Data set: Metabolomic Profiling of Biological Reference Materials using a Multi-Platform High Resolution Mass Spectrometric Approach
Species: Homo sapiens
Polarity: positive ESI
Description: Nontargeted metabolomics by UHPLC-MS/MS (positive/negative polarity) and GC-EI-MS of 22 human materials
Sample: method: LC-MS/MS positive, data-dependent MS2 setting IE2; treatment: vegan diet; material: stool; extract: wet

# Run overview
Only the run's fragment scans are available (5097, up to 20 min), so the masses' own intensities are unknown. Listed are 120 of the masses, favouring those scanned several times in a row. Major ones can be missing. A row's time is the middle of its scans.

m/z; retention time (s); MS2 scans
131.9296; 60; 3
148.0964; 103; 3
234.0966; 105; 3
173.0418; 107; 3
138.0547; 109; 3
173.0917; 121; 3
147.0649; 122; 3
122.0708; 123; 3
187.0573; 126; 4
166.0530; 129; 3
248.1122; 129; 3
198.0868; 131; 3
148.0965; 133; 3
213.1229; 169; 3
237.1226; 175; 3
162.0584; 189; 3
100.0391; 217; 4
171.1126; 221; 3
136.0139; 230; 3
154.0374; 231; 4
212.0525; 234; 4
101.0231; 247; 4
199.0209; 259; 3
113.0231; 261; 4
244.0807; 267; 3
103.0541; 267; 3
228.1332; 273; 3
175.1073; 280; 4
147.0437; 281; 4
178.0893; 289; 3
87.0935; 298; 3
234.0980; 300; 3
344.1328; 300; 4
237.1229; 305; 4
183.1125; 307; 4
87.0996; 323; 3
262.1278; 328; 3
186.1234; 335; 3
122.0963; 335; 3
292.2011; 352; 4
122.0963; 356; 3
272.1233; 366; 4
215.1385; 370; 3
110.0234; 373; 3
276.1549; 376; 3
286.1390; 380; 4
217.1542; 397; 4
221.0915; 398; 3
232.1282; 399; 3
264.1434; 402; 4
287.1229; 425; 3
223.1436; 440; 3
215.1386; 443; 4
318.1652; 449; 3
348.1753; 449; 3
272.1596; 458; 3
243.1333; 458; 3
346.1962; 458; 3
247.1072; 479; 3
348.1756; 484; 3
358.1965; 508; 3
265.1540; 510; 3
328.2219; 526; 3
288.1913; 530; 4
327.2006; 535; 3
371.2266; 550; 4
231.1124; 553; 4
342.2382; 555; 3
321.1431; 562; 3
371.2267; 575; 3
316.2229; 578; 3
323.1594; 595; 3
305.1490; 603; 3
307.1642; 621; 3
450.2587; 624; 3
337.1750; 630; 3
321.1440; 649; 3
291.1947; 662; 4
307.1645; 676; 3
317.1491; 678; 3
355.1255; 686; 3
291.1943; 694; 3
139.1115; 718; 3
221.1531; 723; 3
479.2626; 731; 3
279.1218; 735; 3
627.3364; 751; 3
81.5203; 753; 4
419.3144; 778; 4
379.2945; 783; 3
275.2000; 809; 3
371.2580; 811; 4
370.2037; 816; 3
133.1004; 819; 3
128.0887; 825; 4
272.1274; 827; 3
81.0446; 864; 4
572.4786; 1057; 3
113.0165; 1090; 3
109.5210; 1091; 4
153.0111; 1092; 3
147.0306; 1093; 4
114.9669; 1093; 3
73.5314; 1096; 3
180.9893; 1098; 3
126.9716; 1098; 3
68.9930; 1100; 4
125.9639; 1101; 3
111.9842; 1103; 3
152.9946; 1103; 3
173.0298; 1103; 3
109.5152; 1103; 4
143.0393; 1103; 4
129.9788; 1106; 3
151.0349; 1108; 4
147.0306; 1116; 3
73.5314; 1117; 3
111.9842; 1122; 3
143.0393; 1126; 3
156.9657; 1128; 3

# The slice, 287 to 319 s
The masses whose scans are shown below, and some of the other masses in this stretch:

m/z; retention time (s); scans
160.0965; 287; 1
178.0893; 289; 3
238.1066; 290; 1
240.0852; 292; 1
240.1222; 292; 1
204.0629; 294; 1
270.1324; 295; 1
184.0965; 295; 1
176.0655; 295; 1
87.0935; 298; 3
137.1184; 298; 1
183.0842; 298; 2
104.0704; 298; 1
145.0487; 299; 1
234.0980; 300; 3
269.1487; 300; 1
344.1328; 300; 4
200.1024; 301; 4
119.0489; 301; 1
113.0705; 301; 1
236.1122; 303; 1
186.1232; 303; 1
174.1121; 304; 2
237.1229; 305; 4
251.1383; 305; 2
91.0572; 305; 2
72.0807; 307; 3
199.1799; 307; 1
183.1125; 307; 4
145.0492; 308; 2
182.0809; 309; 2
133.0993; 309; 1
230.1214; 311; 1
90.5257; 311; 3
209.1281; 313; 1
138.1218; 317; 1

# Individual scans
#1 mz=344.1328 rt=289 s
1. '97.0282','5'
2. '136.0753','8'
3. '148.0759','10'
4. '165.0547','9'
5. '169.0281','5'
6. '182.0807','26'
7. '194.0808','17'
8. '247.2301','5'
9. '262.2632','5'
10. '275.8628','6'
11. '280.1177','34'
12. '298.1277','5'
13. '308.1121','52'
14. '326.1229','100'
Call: Ion C15H22NO8+, likely [M+H]+ of C15H21NO8; structure open. Estimated probability 0.98.
Structure candidates for C15H21NO8 [M+H]+, most likely first: 0.15 N-(1-deoxy-fructopyranos-1-yl)-tyrosine betaine, O=C(O)C(Cc1ccc(O)cc1)NCC1(O)OCC(O)C(O)C1O; 0.11 N-Fructosyl tyrosine, O=C(O)C(Cc1ccc(O)cc1)NCC1(O)OC(CO)C(O)C1O; 0.03 O=C(O)C(Cc1ccc(O)cc1)NCC(=O)C(O)C(O)C(O)CO; 0.71 something else
Annotated peaks: m/z 97.0282 C5H5O2+; m/z 136.0753 C8H10NO+; m/z 148.0759 C9H10NO+; m/z 165.0547 C9H9O3+; m/z 182.0807 C9H12NO3+; m/z 194.0808 C10H12NO3+; m/z 280.1177 C14H18NO5+; m/z 298.1277 C14H20NO6+; m/z 308.1121 C15H18NO6+; m/z 326.1229 C15H20NO7+

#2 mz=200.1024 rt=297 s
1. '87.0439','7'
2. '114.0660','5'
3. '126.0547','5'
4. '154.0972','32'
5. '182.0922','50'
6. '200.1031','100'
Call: Ion C8H14N3O3+, likely [M+H]+ of C8H13N3O3; structure open. Estimated probability 0.97. Likely class: Carboxylic acids and derivatives.
Structure candidates for C8H13N3O3 [M+H]+, most likely first: 0.20 4-(2-imino-3-methyl-5-oxoimidazolidin-1-yl)butanoic acid, CN1CC(=O)N(CCCC(=O)O)C1=N; 0.03 CN1CC(=O)NC1=NCCCC(=O)O (in silico); 0.77 something else
Annotated peaks: m/z 87.0439 C4H7O2+; m/z 114.0660 C4H8N3O+; m/z 126.0547 C6H8NO2+; m/z 154.0972 C7H12N3O+; m/z 182.0922 C8H12N3O2+; m/z 200.1031 C8H14N3O3+ (precursor)

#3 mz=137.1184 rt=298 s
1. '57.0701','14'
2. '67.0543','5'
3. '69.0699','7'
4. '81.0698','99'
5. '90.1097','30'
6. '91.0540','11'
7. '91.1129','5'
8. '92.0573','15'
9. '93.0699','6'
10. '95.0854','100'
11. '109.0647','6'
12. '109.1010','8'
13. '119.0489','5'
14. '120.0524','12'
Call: Fragments with one fitting formula: 109.1010 C8H13+, 95.0854 C7H11+, 93.0699 C7H9+, 81.0698 C6H9+, 69.0699 C5H9+, 67.0543 C5H7+.

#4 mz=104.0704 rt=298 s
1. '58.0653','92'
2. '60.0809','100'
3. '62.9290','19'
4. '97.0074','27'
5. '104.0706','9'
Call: Ion C4H10NO2+, likely [M+H]+ of C4H9NO2; structure open. Estimated probability 0.98.
Structure candidates for C4H9NO2 [M+H]+, most likely first: 0.35 N-Ethylglycine, CCNCC(=O)O; 0.11 Dimethylglycine, CN(C)CC(=O)O; 0.06 3-amino-1-hydroxybutan-2-one, CC(N)C(=O)CO; 0.05 Methyl L-alaninate, COC(=O)C(C)N; 0.43 something else
Annotated peaks: m/z 58.0653 C3H8N+; m/z 60.0809 C3H10N+; m/z 104.0706 C4H10NO2+ (precursor)

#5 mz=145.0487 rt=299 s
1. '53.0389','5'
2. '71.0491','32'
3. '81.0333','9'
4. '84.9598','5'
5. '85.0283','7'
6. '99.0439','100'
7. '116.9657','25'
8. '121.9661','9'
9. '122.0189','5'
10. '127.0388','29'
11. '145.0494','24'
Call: Ion formula C6H9O4+; adduct and structure open. Estimated probability 1.00.
Annotated peaks: m/z 53.0389 C4H5+; m/z 71.0491 C4H7O+; m/z 81.0333 C5H5O+; m/z 85.0283 C4H5O2+; m/z 99.0439 C5H7O2+; m/z 127.0388 C6H7O3+; m/z 145.0494 C6H9O4+ (precursor)

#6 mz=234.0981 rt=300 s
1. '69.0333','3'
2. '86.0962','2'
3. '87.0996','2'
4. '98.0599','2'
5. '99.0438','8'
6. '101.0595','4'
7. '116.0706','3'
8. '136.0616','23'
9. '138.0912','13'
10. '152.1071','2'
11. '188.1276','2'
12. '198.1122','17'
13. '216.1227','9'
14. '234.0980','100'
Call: Fragments with one fitting formula: 138.0912 C8H12NO+, 136.0616 C5H6N5+, 116.0706 C5H10NO2+, 101.0595 C5H9O2+, 99.0438 C5H7O2+, 98.0599 C5H8NO+, 86.0962 C5H12N+, 69.0333 C4H5O+.

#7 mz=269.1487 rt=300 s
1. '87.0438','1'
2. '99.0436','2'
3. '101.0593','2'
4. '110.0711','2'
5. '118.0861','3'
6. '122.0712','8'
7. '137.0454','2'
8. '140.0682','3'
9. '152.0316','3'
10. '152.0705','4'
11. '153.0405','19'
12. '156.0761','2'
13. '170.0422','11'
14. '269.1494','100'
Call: Ion formula probably C13H21N2O4+. The call may need more than this one scan.

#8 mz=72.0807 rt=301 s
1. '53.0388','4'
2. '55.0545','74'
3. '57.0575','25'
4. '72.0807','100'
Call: Ion C4H10N+, likely [M+H]+ of C4H9N; structure open. Estimated probability 0.92.
Structure candidates, most likely first: 0.19 Pyrrolidine, C1CCNC1 as [M+H]+; 0.05 1-amino-2-methylpropan-2-ol, CC(C)(O)CN as [M+H-H2O]+; 0.76 something else
Annotated peaks: m/z 55.0545 C4H7+; m/z 72.0807 C4H10N+ (precursor)

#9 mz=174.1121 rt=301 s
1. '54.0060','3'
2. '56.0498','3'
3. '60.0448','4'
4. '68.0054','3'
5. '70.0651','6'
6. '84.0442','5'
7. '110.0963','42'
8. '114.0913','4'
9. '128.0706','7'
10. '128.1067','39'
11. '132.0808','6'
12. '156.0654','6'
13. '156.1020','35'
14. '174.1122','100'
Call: Ion formula C8H16NO3+; adduct and structure open. Estimated probability 1.00.
Annotated peaks: m/z 56.0498 C3H6N+; m/z 60.0448 C2H6NO+; m/z 70.0651 C4H8N+; m/z 84.0442 C4H6NO+; m/z 110.0963 C7H12N+; m/z 114.0913 C6H12NO+; m/z 128.0706 C6H10NO2+; m/z 128.1067 C7H14NO+; m/z 156.1020 C8H14NO2+; m/z 174.1122 C8H16NO3+ (precursor)

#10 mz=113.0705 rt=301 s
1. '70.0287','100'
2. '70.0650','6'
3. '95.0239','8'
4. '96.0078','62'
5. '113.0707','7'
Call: Ion formula probably C5H9N2O+. Estimated probability 0.71.
Annotated peaks: m/z 70.0287 C3H4NO+; m/z 70.0650 C4H8N+; m/z 113.0707 C5H9N2O+ (precursor)

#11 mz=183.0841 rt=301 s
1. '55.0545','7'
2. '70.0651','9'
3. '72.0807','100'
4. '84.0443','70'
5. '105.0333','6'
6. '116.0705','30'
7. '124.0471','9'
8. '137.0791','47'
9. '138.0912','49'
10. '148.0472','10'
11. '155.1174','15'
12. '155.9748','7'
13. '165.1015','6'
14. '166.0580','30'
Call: Ion formula C9H12NO3+; adduct and structure open. The selected precursor is its M+1 isotope peak.

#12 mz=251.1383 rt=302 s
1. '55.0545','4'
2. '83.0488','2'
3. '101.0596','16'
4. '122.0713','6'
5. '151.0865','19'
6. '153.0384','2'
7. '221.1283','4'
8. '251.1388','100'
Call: Ion formula C13H19N2O3+; adduct and structure open. Another ion of the same compound would help confirm this. Estimated probability 0.96.
Annotated peaks: m/z 55.0545 C4H7+; m/z 83.0488 C5H7O+; m/z 101.0596 C5H9O2+; m/z 151.0865 C8H11N2O+; m/z 221.1283 C12H17N2O2+; m/z 251.1388 C13H19N2O3+ (precursor)

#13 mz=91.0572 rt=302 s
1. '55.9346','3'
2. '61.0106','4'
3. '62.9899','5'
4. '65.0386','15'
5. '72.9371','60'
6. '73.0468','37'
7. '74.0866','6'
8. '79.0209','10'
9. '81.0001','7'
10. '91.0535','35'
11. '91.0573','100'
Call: Mass differences fit H2O to 73.0468.

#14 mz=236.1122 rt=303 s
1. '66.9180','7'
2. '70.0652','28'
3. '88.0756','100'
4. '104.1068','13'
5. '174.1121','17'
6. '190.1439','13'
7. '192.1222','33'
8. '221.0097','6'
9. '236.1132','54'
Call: Ion formula C9H18NO6+; adduct and structure open. Estimated probability 0.97.
Annotated peaks: m/z 70.0652 C4H8N+; m/z 88.0756 C4H10NO+; m/z 104.1068 C5H14NO+; m/z 174.1121 C8H16NO3+; m/z 192.1222 C8H18NO4+; m/z 236.1132 C9H18NO6+ (precursor)

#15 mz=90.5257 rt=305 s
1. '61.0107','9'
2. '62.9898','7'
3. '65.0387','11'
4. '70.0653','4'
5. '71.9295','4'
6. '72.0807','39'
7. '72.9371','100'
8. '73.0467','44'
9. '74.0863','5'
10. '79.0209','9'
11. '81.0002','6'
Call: Unknown.

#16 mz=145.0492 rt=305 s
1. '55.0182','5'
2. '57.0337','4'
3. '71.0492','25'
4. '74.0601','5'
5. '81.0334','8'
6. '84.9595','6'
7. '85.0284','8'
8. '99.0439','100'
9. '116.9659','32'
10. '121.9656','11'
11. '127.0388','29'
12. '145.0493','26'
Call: Ion formula C6H9O4+; adduct and structure open. Estimated probability 1.00.
Annotated peaks: m/z 55.0182 C3H3O+; m/z 57.0337 C3H5O+; m/z 71.0492 C4H7O+; m/z 81.0334 C5H5O+; m/z 85.0284 C4H5O2+; m/z 99.0439 C5H7O2+; m/z 127.0388 C6H7O3+; m/z 145.0493 C6H9O4+ (precursor)

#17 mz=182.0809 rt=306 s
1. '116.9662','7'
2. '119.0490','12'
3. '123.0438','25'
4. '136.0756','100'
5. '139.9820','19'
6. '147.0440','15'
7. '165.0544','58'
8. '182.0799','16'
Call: [M+H]+, C9H11NO3, NC(Cc1ccc(O)cc1)C(=O)O, Tyrosine [level 2]. Compound class: Organic acids and derivatives / Carboxylic acids and derivatives.
Annotated peaks: m/z 119.0490 C8H7O+; m/z 123.0438 C7H7O2+; m/z 136.0756 C8H10NO+; m/z 147.0440 C9H7O2+; m/z 165.0544 C9H9O3+; m/z 182.0799 C9H12NO3+ (precursor)

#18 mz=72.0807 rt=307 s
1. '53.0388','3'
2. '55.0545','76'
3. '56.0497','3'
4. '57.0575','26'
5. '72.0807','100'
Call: Ion C4H10N+, likely [M+H]+ of C4H9N; structure open. Estimated probability 0.92.
Structure candidates, most likely first: 0.19 Pyrrolidine, C1CCNC1 as [M+H]+; 0.05 1-amino-2-methylpropan-2-ol, CC(C)(O)CN as [M+H-H2O]+; 0.76 something else
Annotated peaks: m/z 55.0545 C4H7+; m/z 56.0497 C3H6N+; m/z 72.0807 C4H10N+ (precursor)

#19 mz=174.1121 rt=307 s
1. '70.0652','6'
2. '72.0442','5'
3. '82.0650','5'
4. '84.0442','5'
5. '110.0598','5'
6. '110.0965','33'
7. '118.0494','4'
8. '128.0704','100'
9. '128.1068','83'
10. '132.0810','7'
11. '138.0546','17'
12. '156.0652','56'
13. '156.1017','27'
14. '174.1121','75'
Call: Ion formula C8H16NO3+; adduct and structure open. Estimated probability 1.00. Likely class: Carboxylic acids and derivatives.
Annotated peaks: m/z 70.0652 C4H8N+; m/z 72.0442 C3H6NO+; m/z 82.0650 C5H8N+; m/z 84.0442 C4H6NO+; m/z 110.0598 C6H8NO+; m/z 110.0965 C7H12N+; m/z 118.0494 C4H8NO3+; m/z 128.0704 C6H10NO2+; m/z 128.1068 C7H14NO+; m/z 156.1017 C8H14NO2+; m/z 174.1121 C8H16NO3+ (precursor)

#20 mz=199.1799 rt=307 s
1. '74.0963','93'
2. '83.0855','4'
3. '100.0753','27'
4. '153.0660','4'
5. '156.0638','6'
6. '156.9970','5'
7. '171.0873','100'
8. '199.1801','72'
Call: Ion C11H23N2O+, likely [M+H]+ of C11H22N2O; structure open. Estimated probability 0.89. Likely class: Organic carbonic acids and derivatives. This scan alone may not settle the call.
Structure candidates for C11H22N2O [M+H]+, most likely first: 0.18 3-cyclohexyl-1,1-diethylurea, CCN(CC)C(=O)NC1CCCCC1; 0.82 something else
Annotated peaks: m/z 74.0963 C4H12N+; m/z 83.0855 C6H11+; m/z 100.0753 C5H10NO+; m/z 199.1801 C11H23N2O+ (precursor)

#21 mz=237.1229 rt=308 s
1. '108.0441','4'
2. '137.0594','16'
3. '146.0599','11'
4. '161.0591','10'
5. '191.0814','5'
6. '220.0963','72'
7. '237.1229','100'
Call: Ion formula C12H17N2O3+; adduct and structure open. Estimated probability 0.98.
Annotated peaks: m/z 108.0441 C6H6NO+; m/z 137.0594 C8H9O2+; m/z 146.0599 C9H8NO+; m/z 161.0591 C10H9O2+; m/z 191.0814 C10H11N2O2+; m/z 220.0963 C12H14NO3+; m/z 237.1229 C12H17N2O3+ (precursor)

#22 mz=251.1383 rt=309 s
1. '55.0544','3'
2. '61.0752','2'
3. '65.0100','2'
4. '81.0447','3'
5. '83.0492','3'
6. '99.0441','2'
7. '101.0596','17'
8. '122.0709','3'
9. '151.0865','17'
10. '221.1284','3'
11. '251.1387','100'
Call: Mass differences fit CH2O to 221.1284. Formula candidates: C13H19N2O3+ 0.87. If right, neutral C13H18N2O3, [M+H]+. Assuming C13H19N2O3+: assigned ions: 221.1284 C12H17N2O2+, 151.0865 C8H11N2O+, 101.0596 C5H9O2+, 99.0441 C5H7O2+, 83.0492 C5H7O+, 81.0447 C4H5N2+, 61.0752 C2H9N2+, 55.0544 C4H7+.

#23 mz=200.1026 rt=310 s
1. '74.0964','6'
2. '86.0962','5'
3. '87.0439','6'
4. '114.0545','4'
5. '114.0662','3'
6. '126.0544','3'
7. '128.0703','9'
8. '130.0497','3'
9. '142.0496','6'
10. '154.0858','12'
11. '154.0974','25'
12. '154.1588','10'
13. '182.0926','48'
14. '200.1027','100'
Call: Ion C8H14N3O3+, likely [M+H]+ of C8H13N3O3; structure open. Estimated probability 0.89.
Structure candidates for C8H13N3O3 [M+H]+, most likely first: 0.18 4-(2-imino-3-methyl-5-oxoimidazolidin-1-yl)butanoic acid, CN1CC(=O)N(CCCC(=O)O)C1=N; 0.03 CN1CC(=O)NC1=NCCCC(=O)O (in silico); 0.79 something else
Annotated peaks: m/z 74.0964 C4H12N+; m/z 86.0962 C5H12N+; m/z 87.0439 C4H7O2+; m/z 114.0545 C5H8NO2+; m/z 114.0662 C4H8N3O+; m/z 126.0544 C6H8NO2+; m/z 128.0703 C6H10NO2+; m/z 130.0497 C5H8NO3+; m/z 142.0496 C6H8NO3+; m/z 154.0974 C7H12N3O+; m/z 182.0926 C8H12N3O2+; m/z 200.1027 C8H14N3O3+ (precursor)

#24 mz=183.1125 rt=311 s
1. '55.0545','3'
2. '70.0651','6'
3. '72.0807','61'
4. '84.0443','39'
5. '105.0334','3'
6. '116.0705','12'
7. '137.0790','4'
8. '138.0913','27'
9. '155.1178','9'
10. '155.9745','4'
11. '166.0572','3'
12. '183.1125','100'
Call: Ion formula C9H15N2O2+; adduct and structure open. Estimated probability 0.99.
Annotated peaks: m/z 55.0545 C4H7+; m/z 70.0651 C4H8N+; m/z 72.0807 C4H10N+; m/z 84.0443 C4H6NO+; m/z 105.0334 C7H5O+; m/z 116.0705 C5H10NO2+; m/z 138.0913 C8H12NO+; m/z 155.1178 C8H15N2O+; m/z 183.1125 C9H15N2O2+ (precursor)

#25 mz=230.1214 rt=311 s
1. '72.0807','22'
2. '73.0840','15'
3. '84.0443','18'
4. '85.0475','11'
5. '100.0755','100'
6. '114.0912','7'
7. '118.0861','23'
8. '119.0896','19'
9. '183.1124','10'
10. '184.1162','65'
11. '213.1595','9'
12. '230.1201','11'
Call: Ion formula probably C11H20NO2S+. Estimated probability 0.74.
Annotated peaks: m/z 72.0807 C4H10N+; m/z 84.0443 C4H6NO+; m/z 100.0755 C5H10NO+; m/z 114.0912 C6H12NO+; m/z 118.0861 C5H12NO2+; m/z 119.0896 C6H15S+; m/z 230.1201 C11H20NO2S+ (precursor)

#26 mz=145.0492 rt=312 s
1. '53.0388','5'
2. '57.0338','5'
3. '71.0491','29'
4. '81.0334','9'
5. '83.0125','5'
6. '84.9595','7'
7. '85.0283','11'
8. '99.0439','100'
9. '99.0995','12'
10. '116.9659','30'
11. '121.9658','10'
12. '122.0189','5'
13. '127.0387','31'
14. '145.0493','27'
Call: Ion formula C6H9O4+; adduct and structure open. Estimated probability 1.00.
Annotated peaks: m/z 53.0388 C4H5+; m/z 57.0338 C3H5O+; m/z 71.0491 C4H7O+; m/z 81.0334 C5H5O+; m/z 83.0125 C4H3O2+; m/z 85.0283 C4H5O2+; m/z 99.0439 C5H7O2+; m/z 127.0387 C6H7O3+; m/z 145.0493 C6H9O4+ (precursor)

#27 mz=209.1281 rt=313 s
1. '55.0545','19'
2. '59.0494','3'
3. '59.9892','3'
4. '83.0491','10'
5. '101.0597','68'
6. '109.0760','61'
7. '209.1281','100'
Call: Ion formula C11H17N2O2+; adduct and structure open. Estimated probability 0.99.
Annotated peaks: m/z 55.0545 C4H7+; m/z 59.0494 C3H7O+; m/z 83.0491 C5H7O+; m/z 101.0597 C5H9O2+; m/z 109.0760 C6H9N2+; m/z 209.1281 C11H17N2O2+ (precursor)

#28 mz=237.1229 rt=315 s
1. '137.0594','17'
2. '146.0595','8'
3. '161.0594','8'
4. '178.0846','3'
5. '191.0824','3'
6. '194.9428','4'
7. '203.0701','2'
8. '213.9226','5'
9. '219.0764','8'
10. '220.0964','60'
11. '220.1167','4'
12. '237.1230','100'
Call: Ion formula C12H17N2O3+; adduct and structure open. Estimated probability 0.98.
Annotated peaks: m/z 137.0594 C8H9O2+; m/z 146.0595 C9H8NO+; m/z 161.0594 C10H9O2+; m/z 220.0964 C12H14NO3+; m/z 237.1230 C12H17N2O3+ (precursor)

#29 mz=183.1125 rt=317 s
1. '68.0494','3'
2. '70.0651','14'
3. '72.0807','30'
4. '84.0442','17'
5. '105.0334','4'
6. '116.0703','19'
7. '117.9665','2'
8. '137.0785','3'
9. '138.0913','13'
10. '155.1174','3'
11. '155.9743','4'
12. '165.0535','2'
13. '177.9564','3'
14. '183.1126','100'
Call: Ion formula C9H15N2O2+; adduct and structure open. Estimated probability 0.95. Likely class: Carboxylic acids and derivatives.
Annotated peaks: m/z 68.0494 C4H6N+; m/z 70.0651 C4H8N+; m/z 72.0807 C4H10N+; m/z 84.0442 C4H6NO+; m/z 105.0334 C7H5O+; m/z 116.0703 C5H10NO2+; m/z 138.0913 C8H12NO+; m/z 155.1174 C8H15N2O+; m/z 183.1126 C9H15N2O2+ (precursor)

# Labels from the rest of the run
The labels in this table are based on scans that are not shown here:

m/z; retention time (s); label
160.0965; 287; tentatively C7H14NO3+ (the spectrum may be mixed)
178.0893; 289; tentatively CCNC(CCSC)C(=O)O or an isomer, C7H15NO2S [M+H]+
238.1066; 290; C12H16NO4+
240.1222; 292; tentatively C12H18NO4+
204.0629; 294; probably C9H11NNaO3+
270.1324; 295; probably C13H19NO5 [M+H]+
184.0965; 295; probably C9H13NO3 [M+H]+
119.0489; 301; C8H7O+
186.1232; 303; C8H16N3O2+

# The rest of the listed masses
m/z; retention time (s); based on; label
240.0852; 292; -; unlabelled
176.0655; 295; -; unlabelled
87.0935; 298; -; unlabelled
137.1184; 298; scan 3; unlabelled
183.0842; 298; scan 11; perhaps an isotope peak of C9H12NO3+
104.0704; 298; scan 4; probably C4H9NO2 [M+H]+
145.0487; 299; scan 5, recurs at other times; C6H9O4+ (perhaps background, or a peak's tail)
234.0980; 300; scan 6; unlabelled
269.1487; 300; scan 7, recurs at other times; tentatively C13H21N2O4+ (perhaps background, or a peak's tail)
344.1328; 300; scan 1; probably C15H21NO8 [M+H]+
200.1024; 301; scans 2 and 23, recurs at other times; probably C8H13N3O3 [M+H]+ (perhaps background, or a peak's tail)
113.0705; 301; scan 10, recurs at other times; tentatively C5H9N2O+ (perhaps background, or a peak's tail)
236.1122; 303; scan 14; C9H18NO6+
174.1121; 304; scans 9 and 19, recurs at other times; C8H16NO3+ (perhaps background, or a peak's tail)
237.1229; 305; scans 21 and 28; C12H17N2O3+
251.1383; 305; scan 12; probably C13H19N2O3+
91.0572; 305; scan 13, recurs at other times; unlabelled (perhaps background, or a peak's tail)
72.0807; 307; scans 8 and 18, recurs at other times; probably C4H9N [M+H]+ (perhaps background, or a peak's tail)
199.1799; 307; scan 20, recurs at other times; probably C11H22N2O [M+H]+ (perhaps background, or a peak's tail)
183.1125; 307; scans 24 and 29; C9H15N2O2+
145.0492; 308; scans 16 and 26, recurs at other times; C6H9O4+ (perhaps background, or a peak's tail)
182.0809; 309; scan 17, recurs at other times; putatively Tyrosine, C9H11NO3 [M+H]+ (perhaps background, or a peak's tail)
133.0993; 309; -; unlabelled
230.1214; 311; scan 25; tentatively C11H20NO2S+
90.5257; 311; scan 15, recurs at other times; unlabelled (perhaps background, or a peak's tail)
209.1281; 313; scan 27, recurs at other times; C11H17N2O2+ (perhaps background, or a peak's tail)
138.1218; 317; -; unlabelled